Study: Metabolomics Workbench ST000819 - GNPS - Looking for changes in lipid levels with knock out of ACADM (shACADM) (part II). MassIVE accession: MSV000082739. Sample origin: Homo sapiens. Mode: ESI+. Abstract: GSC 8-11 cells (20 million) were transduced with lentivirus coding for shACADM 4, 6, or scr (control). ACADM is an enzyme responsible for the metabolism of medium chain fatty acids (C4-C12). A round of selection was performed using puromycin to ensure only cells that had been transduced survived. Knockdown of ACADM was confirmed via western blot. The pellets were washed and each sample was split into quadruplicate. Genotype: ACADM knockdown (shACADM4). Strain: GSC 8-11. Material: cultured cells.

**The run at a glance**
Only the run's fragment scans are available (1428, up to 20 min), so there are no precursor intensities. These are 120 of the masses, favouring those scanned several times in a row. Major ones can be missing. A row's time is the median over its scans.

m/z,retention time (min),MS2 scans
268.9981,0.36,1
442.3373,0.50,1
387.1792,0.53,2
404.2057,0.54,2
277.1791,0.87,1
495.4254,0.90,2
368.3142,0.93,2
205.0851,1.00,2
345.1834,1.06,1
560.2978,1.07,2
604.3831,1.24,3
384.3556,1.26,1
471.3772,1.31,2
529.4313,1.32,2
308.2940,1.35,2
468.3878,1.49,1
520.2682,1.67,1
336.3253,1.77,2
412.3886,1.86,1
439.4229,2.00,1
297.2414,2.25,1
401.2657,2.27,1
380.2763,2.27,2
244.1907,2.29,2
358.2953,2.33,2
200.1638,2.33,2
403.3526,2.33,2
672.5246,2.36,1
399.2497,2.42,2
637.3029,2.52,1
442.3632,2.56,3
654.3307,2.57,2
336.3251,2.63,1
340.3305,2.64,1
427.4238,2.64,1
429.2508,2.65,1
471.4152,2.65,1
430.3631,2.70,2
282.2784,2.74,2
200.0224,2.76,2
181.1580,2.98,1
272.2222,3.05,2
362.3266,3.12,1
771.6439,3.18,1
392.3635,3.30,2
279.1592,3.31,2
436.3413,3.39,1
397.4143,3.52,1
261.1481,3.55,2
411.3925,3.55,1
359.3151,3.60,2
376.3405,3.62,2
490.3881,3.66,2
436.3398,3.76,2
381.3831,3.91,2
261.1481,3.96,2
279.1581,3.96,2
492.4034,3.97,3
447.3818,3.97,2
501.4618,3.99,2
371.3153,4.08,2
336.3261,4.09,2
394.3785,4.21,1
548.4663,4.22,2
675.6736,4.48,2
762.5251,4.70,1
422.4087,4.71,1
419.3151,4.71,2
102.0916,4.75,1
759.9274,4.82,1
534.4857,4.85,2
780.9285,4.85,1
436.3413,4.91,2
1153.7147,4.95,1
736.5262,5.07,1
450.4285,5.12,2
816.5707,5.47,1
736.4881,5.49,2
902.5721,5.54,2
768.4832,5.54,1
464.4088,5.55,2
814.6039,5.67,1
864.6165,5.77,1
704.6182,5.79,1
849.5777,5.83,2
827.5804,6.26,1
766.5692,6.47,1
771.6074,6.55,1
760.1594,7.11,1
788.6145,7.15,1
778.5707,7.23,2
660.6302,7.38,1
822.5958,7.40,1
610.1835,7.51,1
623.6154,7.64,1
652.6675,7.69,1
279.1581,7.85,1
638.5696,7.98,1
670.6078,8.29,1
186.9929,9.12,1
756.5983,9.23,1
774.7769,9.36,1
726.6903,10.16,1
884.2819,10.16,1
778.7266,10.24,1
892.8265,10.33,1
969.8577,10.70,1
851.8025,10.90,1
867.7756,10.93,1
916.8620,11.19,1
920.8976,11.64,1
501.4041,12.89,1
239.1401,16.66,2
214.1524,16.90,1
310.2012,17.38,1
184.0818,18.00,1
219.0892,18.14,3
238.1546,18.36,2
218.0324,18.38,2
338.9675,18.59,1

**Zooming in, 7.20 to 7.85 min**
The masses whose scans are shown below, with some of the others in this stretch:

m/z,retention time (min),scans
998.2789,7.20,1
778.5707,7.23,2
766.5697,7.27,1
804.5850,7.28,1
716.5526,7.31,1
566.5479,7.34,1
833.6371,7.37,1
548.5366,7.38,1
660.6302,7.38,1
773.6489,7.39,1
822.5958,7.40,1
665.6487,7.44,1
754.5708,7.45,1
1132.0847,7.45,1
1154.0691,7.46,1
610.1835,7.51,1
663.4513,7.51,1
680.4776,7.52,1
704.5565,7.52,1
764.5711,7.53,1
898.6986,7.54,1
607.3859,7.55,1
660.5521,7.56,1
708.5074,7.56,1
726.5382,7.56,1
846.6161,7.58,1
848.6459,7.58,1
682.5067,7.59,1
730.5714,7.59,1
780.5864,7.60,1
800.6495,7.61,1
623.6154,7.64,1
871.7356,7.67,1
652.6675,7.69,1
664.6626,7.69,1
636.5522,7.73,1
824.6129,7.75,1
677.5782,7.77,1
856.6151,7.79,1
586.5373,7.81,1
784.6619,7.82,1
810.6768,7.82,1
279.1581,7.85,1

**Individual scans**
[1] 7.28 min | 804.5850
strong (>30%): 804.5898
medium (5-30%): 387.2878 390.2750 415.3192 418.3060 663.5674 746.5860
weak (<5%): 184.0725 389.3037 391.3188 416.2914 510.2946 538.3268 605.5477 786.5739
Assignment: The ion is C47H83NO7P+. (p = 0.97)

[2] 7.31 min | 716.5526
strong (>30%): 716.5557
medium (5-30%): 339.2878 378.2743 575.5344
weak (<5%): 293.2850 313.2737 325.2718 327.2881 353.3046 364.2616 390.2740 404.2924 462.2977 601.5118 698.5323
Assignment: Assigned product ions: 378.2743 C19H41NO4P+, 339.2878 C21H39O3+, 313.2737 C19H37O3+. Likely formula C40H78NO7P ([M+H]+, ion C40H79NO7P+). (p = 0.96)

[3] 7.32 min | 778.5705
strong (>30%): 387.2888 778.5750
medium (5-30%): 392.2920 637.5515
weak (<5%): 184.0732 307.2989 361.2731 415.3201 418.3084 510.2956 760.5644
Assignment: The ion is C45H81NO7P+. (p = 1.00) Class: Glycerophospholipids.

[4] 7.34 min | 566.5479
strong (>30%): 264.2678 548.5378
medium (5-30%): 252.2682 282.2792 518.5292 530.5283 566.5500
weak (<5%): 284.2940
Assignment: Assigned ions: 548.5378 C36H70NO2+, 264.2678 C18H34N+. Lipid: Cer 18:1;O2/18:0 (C36H71NO3, [M+H]+).

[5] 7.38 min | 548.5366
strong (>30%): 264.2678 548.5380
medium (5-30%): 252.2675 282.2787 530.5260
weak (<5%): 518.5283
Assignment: Elutes with scan 4, and together they fit one molecule, C36H71NO3, as [M+H]+ there and [M+H-H2O]+ here. So this ion is probably C36H70NO2+.

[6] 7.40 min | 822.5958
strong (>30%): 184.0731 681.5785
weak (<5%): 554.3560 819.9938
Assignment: Fragments: 554.3560 C30H53NO6P+, 184.0731 C5H15NO4P+. The ion is C47H85NO8P+. (p = 0.93)

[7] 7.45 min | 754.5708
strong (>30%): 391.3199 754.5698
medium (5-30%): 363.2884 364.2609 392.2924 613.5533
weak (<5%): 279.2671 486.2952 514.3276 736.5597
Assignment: Fragment formulas: 613.5533 C41H73O3+, 391.3199 C25H43O3+, 363.2884 C23H39O3+. Likely formula C43H80NO7P ([M+H]+, ion C43H81NO7P+). (p = 0.99)

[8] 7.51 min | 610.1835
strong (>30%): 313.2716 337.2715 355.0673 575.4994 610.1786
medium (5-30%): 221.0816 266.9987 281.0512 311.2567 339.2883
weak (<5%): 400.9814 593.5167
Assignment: Reads as siloxane background ion. (p = 0.95)

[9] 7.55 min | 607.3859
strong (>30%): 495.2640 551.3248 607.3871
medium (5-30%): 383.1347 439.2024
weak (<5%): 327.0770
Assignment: Mass differences fit C4H8 to 551.3248. Likely formula C38H55O4P ([M+H]+, ion C38H56O4P+). (p = 0.87).
Ranked candidates for C38H55O4P [M+H]+: CC(C)(C)c1ccc(OP(=O)(Oc2ccc(C(C)(C)C)cc2C(C)(C)C)Oc2ccc(C(C)(C)C)cc2C(C)(C)C)cc1 (in silico) 0.16 | (2-tert-butylphenyl) bis(2,4-ditert-butylphenyl) phosphate, CC(C)(C)c1ccc(OP(=O)(Oc2ccccc2C(C)(C)C)Oc2ccc(C(C)(C)C)cc2C(C)(C)C)c(C(C)(C)C)c1 0.04 | other 0.80

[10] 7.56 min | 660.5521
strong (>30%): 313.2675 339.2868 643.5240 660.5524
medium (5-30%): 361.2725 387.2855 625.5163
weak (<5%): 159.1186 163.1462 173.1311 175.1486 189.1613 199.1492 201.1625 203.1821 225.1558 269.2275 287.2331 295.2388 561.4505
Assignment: Mass differences fit NH3 to 643.5240, H2O + NH3 to 625.5163. The ion is C41H74NO5+. This scan alone may not settle the call.

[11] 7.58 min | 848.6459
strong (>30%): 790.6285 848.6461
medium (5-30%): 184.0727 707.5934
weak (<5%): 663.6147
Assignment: Tentative composition C50H91NO7P+.

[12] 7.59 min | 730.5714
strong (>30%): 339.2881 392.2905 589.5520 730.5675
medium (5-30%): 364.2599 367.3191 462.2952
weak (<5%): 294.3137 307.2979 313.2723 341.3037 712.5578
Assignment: Fragment formulas: 589.5520 C39H73O3+, 392.2905 C20H43NO4P+, 367.3191 C23H43O3+, 341.3037 C21H41O3+, 339.2881 C21H39O3+, 307.2979 C21H39O+. Level 3: C41H80NO7P | [M+H]+ | PE O-36:2 or isomer. Only the total of carbons and double bonds is known.

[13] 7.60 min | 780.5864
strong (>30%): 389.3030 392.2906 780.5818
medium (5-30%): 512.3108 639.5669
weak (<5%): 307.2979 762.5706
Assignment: [M+H]+ of PE O-40:5, C45H82NO7P; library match, given at the level the spectrum supports.

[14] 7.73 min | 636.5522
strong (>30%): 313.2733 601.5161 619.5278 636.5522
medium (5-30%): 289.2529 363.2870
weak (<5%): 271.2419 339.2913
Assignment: Assigned ions: 619.5278 C39H71O5+, 601.5161 C39H69O4+, 313.2733 C19H37O3+. Level 3: DG 16:0_20:3 | C39H70O5 | [M+NH4]+.

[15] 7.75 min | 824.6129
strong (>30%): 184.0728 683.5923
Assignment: The ion is C47H87NO8P+. (p = 1.00)

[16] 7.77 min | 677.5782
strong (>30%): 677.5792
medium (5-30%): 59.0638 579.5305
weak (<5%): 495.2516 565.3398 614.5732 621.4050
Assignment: The ion is C41H77N2O5+. This ion alone may not settle the call.

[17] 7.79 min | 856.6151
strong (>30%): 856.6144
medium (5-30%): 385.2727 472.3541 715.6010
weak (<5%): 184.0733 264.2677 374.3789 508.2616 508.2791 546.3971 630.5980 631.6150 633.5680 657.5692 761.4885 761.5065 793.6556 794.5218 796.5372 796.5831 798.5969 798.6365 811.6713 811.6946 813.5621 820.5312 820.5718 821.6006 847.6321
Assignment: Mass differences fit C2H8NO4P to 715.6010. A weak lead: PE O-46:9, C51H86NO7P, [M+H]+. (p = 0.51)

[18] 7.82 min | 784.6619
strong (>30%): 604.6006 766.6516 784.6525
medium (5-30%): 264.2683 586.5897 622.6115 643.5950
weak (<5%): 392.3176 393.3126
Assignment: C46H89NO8, [M+H]+: HexCer 18:1;O2/22:0 or an isomer (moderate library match). Double-bond positions are not determined.

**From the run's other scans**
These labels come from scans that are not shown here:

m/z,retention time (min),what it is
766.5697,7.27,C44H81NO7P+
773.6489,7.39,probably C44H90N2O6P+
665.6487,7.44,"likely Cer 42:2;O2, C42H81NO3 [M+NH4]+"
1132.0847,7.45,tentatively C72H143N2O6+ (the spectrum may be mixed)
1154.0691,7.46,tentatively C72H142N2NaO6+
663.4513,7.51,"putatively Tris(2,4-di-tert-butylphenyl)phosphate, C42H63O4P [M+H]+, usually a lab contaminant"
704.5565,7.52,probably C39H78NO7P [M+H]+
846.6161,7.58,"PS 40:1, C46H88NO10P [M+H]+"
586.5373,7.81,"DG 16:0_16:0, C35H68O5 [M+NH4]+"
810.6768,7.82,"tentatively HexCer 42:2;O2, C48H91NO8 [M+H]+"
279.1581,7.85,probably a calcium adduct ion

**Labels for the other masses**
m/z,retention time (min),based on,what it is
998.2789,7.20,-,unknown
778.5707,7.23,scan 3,C45H81NO7P+
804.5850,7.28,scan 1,C47H83NO7P+
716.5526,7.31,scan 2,probably C40H78NO7P [M+H]+
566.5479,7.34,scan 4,"Cer 18:1;O2/18:0, C36H71NO3 [M+H]+"
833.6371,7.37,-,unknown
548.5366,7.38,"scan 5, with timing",probably [M+H-H2O]+ of the molecule that gives 566.5479 (Cer 18:1;O2/18:0)
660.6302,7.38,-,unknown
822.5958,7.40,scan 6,C47H85NO8P+
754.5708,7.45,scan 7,probably C43H80NO7P [M+H]+
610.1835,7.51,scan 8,probably a siloxane background ion
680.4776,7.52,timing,"probably [M+NH4]+ of the molecule that gives 663.4513 (putatively Tris(2,4-di-tert-butylphenyl)phosphate), usually a lab contaminant"
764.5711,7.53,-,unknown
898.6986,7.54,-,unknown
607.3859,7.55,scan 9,probably C38H55O4P [M+H]+
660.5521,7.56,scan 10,probably C41H74NO5+
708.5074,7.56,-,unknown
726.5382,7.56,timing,probably [M+Na]+ of the molecule that gives 704.5565 (C39H78NO7P)
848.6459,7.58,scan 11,tentatively C50H91NO7P+
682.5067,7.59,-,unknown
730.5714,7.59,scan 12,"tentatively PE O-36:2 or an isomer, C41H80NO7P [M+H]+"
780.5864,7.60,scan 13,"putatively PE O-40:5, C45H82NO7P [M+H]+"
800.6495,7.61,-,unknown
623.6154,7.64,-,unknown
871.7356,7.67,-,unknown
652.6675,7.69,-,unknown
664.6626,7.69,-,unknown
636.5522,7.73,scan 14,"DG 16:0_20:3, C39H70O5 [M+NH4]+"
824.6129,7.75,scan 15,C47H87NO8P+
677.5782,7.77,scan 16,probably C41H77N2O5+
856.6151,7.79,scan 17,"tentatively PE O-46:9, C51H86NO7P [M+H]+"
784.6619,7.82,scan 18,"tentatively HexCer 18:1;O2/22:0 or an isomer, C46H89NO8 [M+H]+"

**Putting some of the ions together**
- At 7.34 min, 2 masses probably come from one molecule, Cer 18:1;O2/18:0 (C36H71NO3): 566.5479 [M+H]+ and 548.5366 [M+H-H2O]+.
- At 7.51 min, 2 masses probably come from one molecule, putatively Tris(2,4-di-tert-butylphenyl)phosphate (C42H63O4P), usually a lab contaminant: 663.4513 [M+H]+ and 680.4776 [M+NH4]+.
- At 7.52 min, 2 masses probably come from one molecule, C39H78NO7P: 704.5565 [M+H]+ and 726.5382 [M+Na]+.